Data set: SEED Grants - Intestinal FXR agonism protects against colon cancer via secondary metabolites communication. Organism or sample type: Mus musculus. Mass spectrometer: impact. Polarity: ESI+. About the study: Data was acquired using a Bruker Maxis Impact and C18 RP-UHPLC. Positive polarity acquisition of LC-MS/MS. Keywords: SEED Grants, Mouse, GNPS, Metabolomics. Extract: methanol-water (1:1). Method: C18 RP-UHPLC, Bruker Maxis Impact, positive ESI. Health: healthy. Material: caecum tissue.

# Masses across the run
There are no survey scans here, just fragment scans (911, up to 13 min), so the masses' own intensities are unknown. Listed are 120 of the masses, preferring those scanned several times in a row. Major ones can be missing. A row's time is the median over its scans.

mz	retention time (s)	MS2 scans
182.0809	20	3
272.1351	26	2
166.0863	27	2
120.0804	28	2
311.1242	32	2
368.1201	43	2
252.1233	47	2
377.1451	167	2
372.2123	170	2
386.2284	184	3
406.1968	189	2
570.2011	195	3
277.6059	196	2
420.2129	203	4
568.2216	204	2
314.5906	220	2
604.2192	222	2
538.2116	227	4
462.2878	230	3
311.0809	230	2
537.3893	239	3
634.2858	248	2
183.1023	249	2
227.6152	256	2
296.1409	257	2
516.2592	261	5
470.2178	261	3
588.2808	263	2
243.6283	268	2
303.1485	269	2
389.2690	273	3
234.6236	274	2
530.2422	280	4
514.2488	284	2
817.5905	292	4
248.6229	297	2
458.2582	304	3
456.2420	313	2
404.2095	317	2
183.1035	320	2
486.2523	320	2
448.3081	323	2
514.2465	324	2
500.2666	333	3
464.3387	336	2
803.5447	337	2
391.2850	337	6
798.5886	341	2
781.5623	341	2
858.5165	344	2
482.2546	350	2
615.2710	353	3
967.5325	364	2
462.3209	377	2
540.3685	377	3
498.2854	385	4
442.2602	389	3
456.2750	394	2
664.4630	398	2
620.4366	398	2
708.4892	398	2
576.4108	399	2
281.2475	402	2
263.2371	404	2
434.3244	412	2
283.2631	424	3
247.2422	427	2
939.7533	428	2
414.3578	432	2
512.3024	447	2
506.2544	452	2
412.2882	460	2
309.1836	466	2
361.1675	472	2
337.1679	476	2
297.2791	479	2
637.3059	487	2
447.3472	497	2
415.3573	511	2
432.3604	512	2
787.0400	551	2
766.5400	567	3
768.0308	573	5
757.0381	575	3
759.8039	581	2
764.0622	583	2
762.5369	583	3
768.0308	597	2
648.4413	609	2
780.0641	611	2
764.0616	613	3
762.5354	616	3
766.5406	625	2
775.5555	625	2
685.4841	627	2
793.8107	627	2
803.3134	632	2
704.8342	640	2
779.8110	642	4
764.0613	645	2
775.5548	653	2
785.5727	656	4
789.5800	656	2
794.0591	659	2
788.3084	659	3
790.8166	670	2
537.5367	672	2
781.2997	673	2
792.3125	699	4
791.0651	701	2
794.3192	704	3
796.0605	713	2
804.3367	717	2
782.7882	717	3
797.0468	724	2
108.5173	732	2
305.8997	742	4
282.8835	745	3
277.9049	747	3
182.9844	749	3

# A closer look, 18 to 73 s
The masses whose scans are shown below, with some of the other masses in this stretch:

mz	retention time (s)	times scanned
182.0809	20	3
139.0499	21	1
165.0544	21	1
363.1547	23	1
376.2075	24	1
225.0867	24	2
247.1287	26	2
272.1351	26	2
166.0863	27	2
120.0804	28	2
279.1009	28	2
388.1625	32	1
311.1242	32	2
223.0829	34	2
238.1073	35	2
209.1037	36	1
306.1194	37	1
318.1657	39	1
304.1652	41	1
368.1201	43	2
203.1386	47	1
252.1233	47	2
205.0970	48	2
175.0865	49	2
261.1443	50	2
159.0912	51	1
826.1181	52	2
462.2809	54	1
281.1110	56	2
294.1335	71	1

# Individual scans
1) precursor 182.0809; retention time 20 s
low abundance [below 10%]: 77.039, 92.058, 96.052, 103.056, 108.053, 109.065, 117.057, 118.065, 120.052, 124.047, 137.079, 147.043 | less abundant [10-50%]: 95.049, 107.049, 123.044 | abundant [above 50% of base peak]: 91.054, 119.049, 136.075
C9H11NO3, seen as [M+H]+. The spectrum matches Tyrosine, NC(Cc1ccc(O)cc1)C(=O)O (MSI level 2). (Organic acids and derivatives > Carboxylic acids and derivatives).
Peaks: 147.043 C9H7O2+; 136.075 C8H10NO+ tyrosine immonium; 123.044 C7H7O2+; 119.049 C8H7O+; 109.065 C7H9O+ (piece *Cc1ccc(O)cc1); 107.049 C7H7O+ hydroxybenzyl; 95.049 C6H7O+ (piece *c1ccc(O)cc1); 91.054 C7H7+ benzyl/tropylium; 77.039 C6H5+ phenyl

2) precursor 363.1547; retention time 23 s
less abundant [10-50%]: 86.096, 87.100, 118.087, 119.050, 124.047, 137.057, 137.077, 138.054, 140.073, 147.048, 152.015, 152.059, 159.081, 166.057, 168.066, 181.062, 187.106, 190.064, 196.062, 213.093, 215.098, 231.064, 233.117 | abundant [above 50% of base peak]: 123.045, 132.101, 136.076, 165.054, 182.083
Appears at about the same time as scan 1, and together they fit one molecule, C9H11NO3, as [M+H]+ there and [2M+H]+ here. So this ion is probably C18H23N2O6+.
Peaks: 233.117 C14H17O3+; 231.064 C13H11O4+; 190.064 C14H8N+; 181.062 C8H9N2O3+; 168.066 C8H10NO3+; 165.054 C9H9O3+; 159.081 C11H11O+; 138.054 C7H8NO2+; 136.076 C8H10NO+; 132.101 C6H14NO2+; 123.045 C7H7O2+; 119.050 C8H7O+; 118.087 C5H12NO2+; 86.096 C5H12N+

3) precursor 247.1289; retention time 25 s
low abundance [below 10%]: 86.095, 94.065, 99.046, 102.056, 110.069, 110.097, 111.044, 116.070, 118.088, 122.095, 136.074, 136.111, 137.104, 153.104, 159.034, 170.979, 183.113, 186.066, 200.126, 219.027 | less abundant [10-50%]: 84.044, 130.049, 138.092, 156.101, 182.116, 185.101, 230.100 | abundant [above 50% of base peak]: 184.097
Tentatively gamma-glutamylvaline, CC(C)C(NC(=O)CCC(N)C(=O)O)C(=O)O (C10H18N2O5, [M+H]+). (p = 0.51). Likely class: Carboxylic acids and derivatives.
Peaks: 230.100 C10H16NO5+; 184.097 C9H14NO3+; 183.113 C9H15N2O2+; 156.101 C8H14NO2+; 138.092 C8H12NO+; 136.074 C8H10NO+; 130.049 C5H8NO3+; 122.095 C8H12N+; 111.044 C6H7O2+; 110.097 C7H12N+; 94.065 C6H8N+; 84.044 C4H6NO+
Ranked candidates for C10H18N2O5 [M+H]+: gamma-glutamylvaline, CC(C)C(NC(=O)CCC(N)C(=O)O)C(=O)O, p=0.51; 2-amino-5-[[(1S)-1-carboxybutyl]amino]-5-oxopentanoic acid, CCCC(NC(=O)CCC(N)C(=O)O)C(=O)O, p=0.04; H-glu-val-oh, CC(C)C(NC(=O)C(N)CCC(=O)O)C(=O)O, p=0.03; not listed, p=0.42

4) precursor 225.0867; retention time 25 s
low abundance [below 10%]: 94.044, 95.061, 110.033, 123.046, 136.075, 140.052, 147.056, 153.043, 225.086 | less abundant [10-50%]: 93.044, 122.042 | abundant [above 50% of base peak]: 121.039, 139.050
Likely formula C10H12N2O4 ([M+H]+, ion C10H13N2O4+). (p = 0.99).
Peaks: 225.086 precursor; 139.050 C6H7N2O2+; 121.039 C6H5N2O+; 95.061 C5H7N2+; 93.044 C5H5N2+
Ranked candidates for C10H12N2O4 [M+H]+: CC(CC(=O)O)OC(=O)C=Cc1c[nH]cn1 (in silico), p=0.16; 3-[1-(1-acetyloxyethyl)imidazol-4-yl]prop-2-enoic acid, CC(=O)OC(C)n1cnc(C=CC(=O)O)c1, p=0.07; O=C(O)CCCOC(=O)C=Cc1c[nH]cn1 (in silico), p=0.03; not listed, p=0.74

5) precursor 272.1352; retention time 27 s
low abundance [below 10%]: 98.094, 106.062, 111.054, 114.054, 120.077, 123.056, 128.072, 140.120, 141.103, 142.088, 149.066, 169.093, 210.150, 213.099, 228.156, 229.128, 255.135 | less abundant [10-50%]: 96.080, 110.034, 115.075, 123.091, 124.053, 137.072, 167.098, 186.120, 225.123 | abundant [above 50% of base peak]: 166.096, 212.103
Best ion formula, uncertain: C10H18N5O4+. (p = 0.69).
Peaks: 229.128 C9H17N4O3+; 213.099 C8H13N4O3+; 212.103 C9H14N3O3+; 166.096 C8H12N3O+; 128.072 C6H10NO2+; 123.091 C7H11N2+; 123.056 C6H7N2O+; 120.077 C3H10N3O2+; 115.075 C6H11O2+; 114.054 C5H8NO2+; 110.034 C4H4N3O+; 96.080 C6H10N+

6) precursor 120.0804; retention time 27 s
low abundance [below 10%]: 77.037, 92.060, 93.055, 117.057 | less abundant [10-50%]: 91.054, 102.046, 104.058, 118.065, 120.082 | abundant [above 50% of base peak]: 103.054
Ion formula C8H10N+; adduct and structure open. (p = 1.00).
Peaks: 103.054 C8H7+; 91.054 C7H7+

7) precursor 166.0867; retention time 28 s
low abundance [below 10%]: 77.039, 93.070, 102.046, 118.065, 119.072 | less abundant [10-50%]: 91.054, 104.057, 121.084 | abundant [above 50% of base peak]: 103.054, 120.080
Neutral formula C9H11NO2 ([M+H]+); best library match Phenylalanine, SMILES NC(Cc1ccccc1)C(=O)O. Belongs to Carboxylic acids and derivatives.
Peaks: 120.080 C8H10N+ phenylalanine immonium; 103.054 C8H7+; 93.070 C7H9+ (piece *Cc1ccccc1); 91.054 C7H7+ benzyl/tropylium

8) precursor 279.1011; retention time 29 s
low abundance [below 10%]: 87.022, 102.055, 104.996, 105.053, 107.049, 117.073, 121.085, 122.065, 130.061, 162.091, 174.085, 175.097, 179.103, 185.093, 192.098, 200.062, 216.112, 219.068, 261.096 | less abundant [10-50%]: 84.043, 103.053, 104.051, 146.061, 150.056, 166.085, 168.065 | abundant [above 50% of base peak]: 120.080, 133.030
[M+H]+ of C10H18N2O5S; a weak lead is gamma-Glutamylmethionine, CSCCC(NC(=O)CCC(N)C(=O)O)C(=O)O or something close to it. (p = 0.53).
Peaks: 219.068 C9H15O4S+; 185.093 C8H13N2O3+; 179.103 C6H15N2O4+; 175.097 C8H15O4+; 168.065 C8H10NO3+; 166.085 C9H12NO2+; 122.065 C4H12NOS+; 120.080 C8H10N+; 117.073 C6H13S+; 107.049 C7H7O+; 103.053 C8H7+; 102.055 C4H8NO2+; 84.043 C4H6NO+
Ranked candidates for C10H18N2O5S [M+H]+: gamma-Glutamylmethionine, CSCCC(NC(=O)CCC(N)C(=O)O)C(=O)O, p=0.24; Glu-Met, CSCCC(NC(=O)C(N)CCC(=O)O)C(=O)O, p=0.04; not listed, p=0.72

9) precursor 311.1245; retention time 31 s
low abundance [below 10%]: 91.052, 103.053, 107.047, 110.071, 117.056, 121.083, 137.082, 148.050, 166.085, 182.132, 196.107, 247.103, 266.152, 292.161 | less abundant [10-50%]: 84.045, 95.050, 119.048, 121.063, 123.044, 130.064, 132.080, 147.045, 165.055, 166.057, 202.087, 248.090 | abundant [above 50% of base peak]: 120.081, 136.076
[M+H]+ of C14H18N2O6, probably Glutamyltyrosine, NC(CCC(=O)NC(Cc1ccc(O)cc1)C(=O)O)C(=O)O. (p = 0.72). Likely class: Carboxylic acids and derivatives.
Peaks: 248.090 C13H14NO4+; 202.087 C12H12NO2+; 166.085 C9H12NO2+; 165.055 C9H9O3+ (piece *C(Cc1ccc(O)cc1)C(=O)O); 147.045 C9H7O2+; 136.076 C8H10NO+ tyrosine immonium; 132.080 C9H10N+; 130.064 C9H8N+; 123.044 C7H7O2+; 120.081 C8H10N+ phenylalanine immonium; 119.048 C8H7O+; 117.056 C5H9O3+; 103.053 C8H7+; 95.050 C6H7O+ (piece *c1ccc(O)cc1); 84.045 C4H6NO+
Ranked candidates for C14H18N2O6 [M+H]+: Glutamyltyrosine, NC(CCC(=O)NC(Cc1ccc(O)cc1)C(=O)O)C(=O)O, p=0.72; tyrosylglutamic acid, NC(Cc1ccc(O)cc1)C(=O)NC(CCC(=O)O)C(=O)O, p=0.03; not listed, p=0.25

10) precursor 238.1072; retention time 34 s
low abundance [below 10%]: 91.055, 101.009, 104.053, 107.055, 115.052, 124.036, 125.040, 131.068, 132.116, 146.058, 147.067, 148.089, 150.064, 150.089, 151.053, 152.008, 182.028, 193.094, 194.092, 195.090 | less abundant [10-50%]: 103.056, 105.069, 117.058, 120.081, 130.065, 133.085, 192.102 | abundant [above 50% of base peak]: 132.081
[M+H]+ of C12H15NO4; a weak lead is 2-[(2-methoxyacetyl)amino]-3-phenylpropanoic acid, COCC(=O)NC(Cc1ccccc1)C(=O)O or something close to it. (p = 0.50).
Peaks: 192.102 C11H14NO2+; 132.081 C9H10N+; 130.065 C9H8N+; 120.081 C8H10N+; 105.069 C8H9+
Ranked candidates for C12H15NO4 [M+H]+: 2-[(2-methoxyacetyl)amino]-3-phenylpropanoic acid, COCC(=O)NC(Cc1ccccc1)C(=O)O, p=0.33; N-lactoyl-phenylalanine, CC(O)C(=O)NC(Cc1ccccc1)C(=O)O, p=0.05; not listed, p=0.62

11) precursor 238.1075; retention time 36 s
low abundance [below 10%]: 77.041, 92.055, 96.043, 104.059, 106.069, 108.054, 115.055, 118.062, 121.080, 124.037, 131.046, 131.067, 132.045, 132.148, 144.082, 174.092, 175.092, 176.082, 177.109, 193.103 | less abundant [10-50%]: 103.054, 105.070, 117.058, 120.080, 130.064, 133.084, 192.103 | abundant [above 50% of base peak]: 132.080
Likely formula C12H15NO4 ([M+H]+, ion C12H16NO4+). (p = 0.95). Likely class: Carboxylic acids and derivatives.
Peaks: 192.103 C11H14NO2+; 132.080 C9H10N+; 130.064 C9H8N+; 120.080 C8H10N+; 115.055 C9H7+; 105.070 C8H9+; 103.054 C8H7+
Ranked candidates for C12H15NO4 [M+H]+: 2-[(2-methoxyacetyl)amino]-3-phenylpropanoic acid, COCC(=O)NC(Cc1ccccc1)C(=O)O, p=0.13; N-lactoyl-phenylalanine, CC(O)C(=O)NC(Cc1ccccc1)C(=O)O, p=0.06; not listed, p=0.81

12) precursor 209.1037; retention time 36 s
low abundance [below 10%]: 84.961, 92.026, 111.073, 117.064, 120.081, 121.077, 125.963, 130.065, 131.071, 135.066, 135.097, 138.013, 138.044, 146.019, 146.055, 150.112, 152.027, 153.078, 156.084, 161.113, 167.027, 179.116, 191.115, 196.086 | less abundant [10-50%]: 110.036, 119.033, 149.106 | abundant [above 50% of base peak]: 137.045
Likely formula C9H12N4O2 ([M+H]+, ion C9H13N4O2+). (p = 0.93). Likely class: Imidazopyrimidines.
Peaks: 137.045 C5H5N4O+

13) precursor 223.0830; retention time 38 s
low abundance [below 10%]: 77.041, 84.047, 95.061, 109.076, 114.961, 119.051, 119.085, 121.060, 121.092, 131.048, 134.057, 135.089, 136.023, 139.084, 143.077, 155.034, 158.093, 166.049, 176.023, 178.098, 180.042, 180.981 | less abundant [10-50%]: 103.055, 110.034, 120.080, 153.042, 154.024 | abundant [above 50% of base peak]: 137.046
Likely formula C9H10N4O3 ([M+H]+, ion C9H11N4O3+). (p = 0.78).
Peaks: 166.049 C8H8NO3+; 154.024 C5H4N3O3+; 137.046 C5H5N4O+; 120.080 C8H10N+; 110.034 C4H4N3O+; 109.076 C6H9N2+; 95.061 C5H7N2+

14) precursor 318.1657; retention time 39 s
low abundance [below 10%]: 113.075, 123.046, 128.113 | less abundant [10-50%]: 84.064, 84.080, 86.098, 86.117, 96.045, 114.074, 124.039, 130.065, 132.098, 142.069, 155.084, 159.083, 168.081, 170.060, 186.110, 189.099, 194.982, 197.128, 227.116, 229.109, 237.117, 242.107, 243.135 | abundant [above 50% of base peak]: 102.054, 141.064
Likely formula C13H23N3O6 ([M+H]+, ion C13H24N3O6+). A better scan would help confirm this. (p = 0.71).
Peaks: 243.135 C11H19N2O4+; 197.128 C10H17N2O2+; 170.060 C11H8NO+; 168.081 C12H10N+; 155.084 C12H11+; 141.064 C6H9N2O2+; 130.065 C9H8N+; 124.039 C6H6NO2+; 102.054 C4H8NO2+; 96.045 C5H6NO+; 84.080 C5H10N+
Ranked candidates for C13H23N3O6 [M+H]+: CC(C)CC(NC(=O)CNC(=O)CCC(N)C(=O)O)C(=O)O (in silico), p=0.09; Glu-Gly-Leu, CC(C)CC(NC(=O)CNC(=O)C(N)CCC(=O)O)C(=O)O, p=0.08; Glu-Gly-Ile, CCC(C)C(NC(=O)CNC(=O)C(N)CCC(=O)O)C(=O)O, p=0.04; not listed, p=0.79

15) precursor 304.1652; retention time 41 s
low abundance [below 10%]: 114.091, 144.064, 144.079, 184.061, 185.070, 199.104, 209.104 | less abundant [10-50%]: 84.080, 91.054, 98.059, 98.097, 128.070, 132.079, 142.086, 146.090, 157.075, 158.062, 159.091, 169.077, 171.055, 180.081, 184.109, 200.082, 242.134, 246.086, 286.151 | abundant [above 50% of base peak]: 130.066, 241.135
Best ion formula, uncertain: C16H22N3O3+. (p = 0.54).
Peaks: 246.086 C12H12N3O3+; 241.135 C15H17N2O+; 200.082 C11H10N3O+; 185.070 C11H9N2O+; 180.081 C13H10N+; 171.055 C10H7N2O+; 159.091 C10H11N2+; 157.075 C10H9N2+; 144.064 C6H10NO3+; 142.086 C7H12NO2+; 132.079 C9H10N+; 130.066 C9H8N+; 128.070 C6H10NO2+; 114.091 C6H12NO+; 98.097 C6H12N+; 98.059 C5H8NO+; 91.054 C7H7+; 84.080 C5H10N+

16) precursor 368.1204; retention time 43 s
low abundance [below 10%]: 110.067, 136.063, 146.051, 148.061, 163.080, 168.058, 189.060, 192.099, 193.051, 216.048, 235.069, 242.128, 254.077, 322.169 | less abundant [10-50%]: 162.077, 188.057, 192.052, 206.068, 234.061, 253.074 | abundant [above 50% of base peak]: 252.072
Likely formula C14H17N5O7 ([M+H]+, ion C14H18N5O7+). (p = 0.96).
Peaks: 252.072 C9H10N5O4+; 206.068 C8H8N5O2+; 192.052 C7H6N5O2+; 188.057 C8H6N5O+
Ranked candidates for C14H17N5O7 [M+H]+: O=C(O)CC(Nc1ncnc2c1ncn2C1CC(O)C(CO)O1)C(=O)O (in silico), p=0.21; not listed, p=0.79

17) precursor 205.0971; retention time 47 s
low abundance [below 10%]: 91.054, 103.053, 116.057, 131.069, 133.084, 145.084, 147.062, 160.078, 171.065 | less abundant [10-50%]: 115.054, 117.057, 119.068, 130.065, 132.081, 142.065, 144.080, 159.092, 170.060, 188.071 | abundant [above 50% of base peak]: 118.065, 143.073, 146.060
[M+H]+, C11H12N2O2, c1ccc2c(CC(N)C(=O)O)c[nH]c2c1, Tryptophan [level 2].
Peaks: 188.071 C11H10NO2+; 170.060 C11H8NO+; 159.092 C10H11N2+ tryptophan immonium; 146.060 C9H8NO+; 144.080 C10H10N+; 142.065 C10H8N+; 132.081 C9H10N+ (piece *Cc1c[nH]c2ccccc12); 130.065 C9H8N+ indolylmethyl (quinolinium); 118.065 C8H8N+ (piece *c1c[nH]c2ccccc12); 115.054 C9H7+; 91.054 C7H7+

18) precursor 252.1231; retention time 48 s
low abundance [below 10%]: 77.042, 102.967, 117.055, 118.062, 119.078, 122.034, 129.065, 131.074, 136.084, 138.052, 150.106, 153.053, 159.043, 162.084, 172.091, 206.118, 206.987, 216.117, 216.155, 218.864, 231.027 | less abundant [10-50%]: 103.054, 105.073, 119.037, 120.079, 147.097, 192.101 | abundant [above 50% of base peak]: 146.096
Likely formula C13H17NO4 ([M+H]+, ion C13H18NO4+). (p = 0.84).
Peaks: 206.118 C12H16NO2+; 192.101 C11H14NO2+; 159.043 C10H7O2+; 146.096 C10H12N+; 120.079 C8H10N+; 117.055 C5H9O3+; 103.054 C8H7+

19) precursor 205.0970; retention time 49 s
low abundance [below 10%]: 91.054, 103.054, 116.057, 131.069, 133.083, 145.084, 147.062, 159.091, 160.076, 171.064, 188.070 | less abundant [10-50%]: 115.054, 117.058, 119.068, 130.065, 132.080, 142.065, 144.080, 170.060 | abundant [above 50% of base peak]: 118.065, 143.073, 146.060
[M+H]+ of Tryptophan (C11H12N2O2); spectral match. NC(Cc1c[nH]c2ccccc12)C(=O)O. Class: Organoheterocyclic compounds > Indoles and derivatives.
Peaks: 188.070 C11H10NO2+; 170.060 C11H8NO+; 159.091 C10H11N2+ tryptophan immonium; 146.060 C9H8NO+; 144.080 C10H10N+; 142.065 C10H8N+; 132.080 C9H10N+ (piece *Cc1c[nH]c2ccccc12); 130.065 C9H8N+ indolylmethyl (quinolinium); 118.065 C8H8N+ (piece *c1c[nH]c2ccccc12); 115.054 C9H7+; 91.054 C7H7+

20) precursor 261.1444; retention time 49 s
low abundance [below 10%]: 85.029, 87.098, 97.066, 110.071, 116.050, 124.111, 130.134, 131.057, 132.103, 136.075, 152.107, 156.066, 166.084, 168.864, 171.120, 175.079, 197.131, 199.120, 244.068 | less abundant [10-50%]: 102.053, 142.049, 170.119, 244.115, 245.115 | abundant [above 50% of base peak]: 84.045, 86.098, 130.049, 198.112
C11H20N2O5, [M+H]+: gamma-Glutamylleucine or an isomer (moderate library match). CC(C)CC(NC(=O)CCC(N)C(=O)O)C(=O)O.
Peaks: 198.112 C10H16NO3+; 170.119 C9H16NO2+; 152.107 C9H14NO+; 142.049 C6H8NO3+; 132.103 C6H14NO2+; 130.049 C5H8NO3+; 97.066 C6H9O+; 86.098 C5H12N+; 84.045 C4H6NO+

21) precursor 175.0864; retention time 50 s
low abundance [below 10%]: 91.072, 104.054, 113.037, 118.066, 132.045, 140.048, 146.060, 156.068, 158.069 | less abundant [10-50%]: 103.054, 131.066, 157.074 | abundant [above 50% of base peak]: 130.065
Likely formula C10H10N2O ([M+H]+, ion C10H11N2O+). (p = 0.99).
Peaks: 130.065 C9H8N+; 103.054 C8H7+
Ranked candidates for C10H10N2O [M+H]+: 2-amino-1-(1H-indol-3-yl)ethanone, NCC(=O)c1c[nH]c2ccccc12, p=0.17; not listed, p=0.83

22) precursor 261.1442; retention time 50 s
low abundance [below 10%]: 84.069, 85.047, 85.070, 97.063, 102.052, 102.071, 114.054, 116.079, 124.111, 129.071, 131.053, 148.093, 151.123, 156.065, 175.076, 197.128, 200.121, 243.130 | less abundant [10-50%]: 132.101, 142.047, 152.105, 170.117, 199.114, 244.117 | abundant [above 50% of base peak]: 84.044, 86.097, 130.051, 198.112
C11H20N2O5, [M+H]+: gamma-Glutamylleucine or an isomer (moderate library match). CC(C)CC(NC(=O)CCC(N)C(=O)O)C(=O)O.
Peaks: 198.112 C10H16NO3+; 197.128 C10H17N2O2+; 170.117 C9H16NO2+; 132.101 C6H14NO2+; 114.054 C5H8NO2+; 86.097 C5H12N+; 84.044 C4H6NO+

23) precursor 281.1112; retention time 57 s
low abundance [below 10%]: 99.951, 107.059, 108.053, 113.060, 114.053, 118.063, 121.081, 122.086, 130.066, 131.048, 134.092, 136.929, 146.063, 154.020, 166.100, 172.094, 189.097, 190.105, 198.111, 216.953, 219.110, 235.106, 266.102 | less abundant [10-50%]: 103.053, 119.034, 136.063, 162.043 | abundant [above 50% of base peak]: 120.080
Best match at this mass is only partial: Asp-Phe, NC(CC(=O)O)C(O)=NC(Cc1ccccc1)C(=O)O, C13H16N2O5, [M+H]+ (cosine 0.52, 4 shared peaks).

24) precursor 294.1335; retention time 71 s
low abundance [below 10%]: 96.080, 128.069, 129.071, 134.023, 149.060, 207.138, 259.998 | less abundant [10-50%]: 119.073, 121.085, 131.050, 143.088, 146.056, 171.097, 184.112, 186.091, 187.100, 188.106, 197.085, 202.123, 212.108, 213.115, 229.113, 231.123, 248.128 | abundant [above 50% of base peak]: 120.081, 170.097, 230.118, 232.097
Likely formula C15H19NO5 ([M+H]+, ion C15H20NO5+). (p = 0.94). Likely class: Carboxylic acids and derivatives.
Peaks: 248.128 C14H18NO3+; 232.097 C13H14NO3+; 230.118 C14H16NO2+; 212.108 C14H14NO+; 207.138 C13H19O2+; 202.123 C13H16NO+; 188.106 C12H14NO+; 186.091 C12H12NO+; 184.112 C13H14N+; 170.097 C12H12N+; 149.060 C9H9O2+; 134.023 C7H4NO2+; 131.050 C9H7O+; 129.071 C10H9+; 128.069 C6H10NO2+; 120.081 C8H10N+; 96.080 C6H10N+
Ranked candidates for C15H19NO5 [M+H]+: CC(=O)C(CCC(=O)O)NC(Cc1ccccc1)C(=O)O (in silico), p=0.17; not listed, p=0.83

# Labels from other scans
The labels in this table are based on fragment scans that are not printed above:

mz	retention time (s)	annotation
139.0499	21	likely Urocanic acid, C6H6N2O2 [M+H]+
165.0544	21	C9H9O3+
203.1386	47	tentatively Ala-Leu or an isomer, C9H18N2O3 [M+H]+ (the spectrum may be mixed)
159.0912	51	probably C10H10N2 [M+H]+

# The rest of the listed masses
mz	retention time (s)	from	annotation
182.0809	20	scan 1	putatively Tyrosine, C9H11NO3 [M+H]+
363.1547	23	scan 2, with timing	probably [2M+H]+ of the molecule that gives 182.0809 (putatively Tyrosine)
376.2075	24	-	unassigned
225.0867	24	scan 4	probably C10H12N2O4 [M+H]+
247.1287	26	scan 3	tentatively gamma-glutamylvaline, C10H18N2O5 [M+H]+
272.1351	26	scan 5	tentatively C10H18N5O4+
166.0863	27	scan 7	putatively Phenylalanine, C9H11NO2 [M+H]+
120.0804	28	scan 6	C8H10N+
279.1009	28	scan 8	tentatively gamma-Glutamylmethionine or an isomer, C10H18N2O5S [M+H]+
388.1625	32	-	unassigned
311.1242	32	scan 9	likely Glutamyltyrosine, C14H18N2O6 [M+H]+
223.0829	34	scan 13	probably C9H10N4O3 [M+H]+
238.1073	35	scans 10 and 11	tentatively 2-[(2-methoxyacetyl)amino]-3-phenylpropanoic acid or an isomer, C12H15NO4 [M+H]+
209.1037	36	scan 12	probably C9H12N4O2 [M+H]+
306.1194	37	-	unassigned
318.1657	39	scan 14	probably C13H23N3O6 [M+H]+
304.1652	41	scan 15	tentatively C16H22N3O3+
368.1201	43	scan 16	probably C14H17N5O7 [M+H]+
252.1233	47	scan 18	probably C13H17NO4 [M+H]+
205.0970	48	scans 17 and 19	putatively Tryptophan, C11H12N2O2 [M+H]+
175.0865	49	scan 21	probably C10H10N2O [M+H]+
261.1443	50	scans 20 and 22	tentatively gamma-Glutamylleucine or an isomer, C11H20N2O5 [M+H]+
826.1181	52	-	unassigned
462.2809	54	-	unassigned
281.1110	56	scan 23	unassigned
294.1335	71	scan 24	probably C15H19NO5 [M+H]+

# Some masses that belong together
- At 20 s, 2 masses probably come from one molecule, putatively Tyrosine (C9H11NO3): 182.0809 [M+H]+ and 363.1547 [2M+H]+.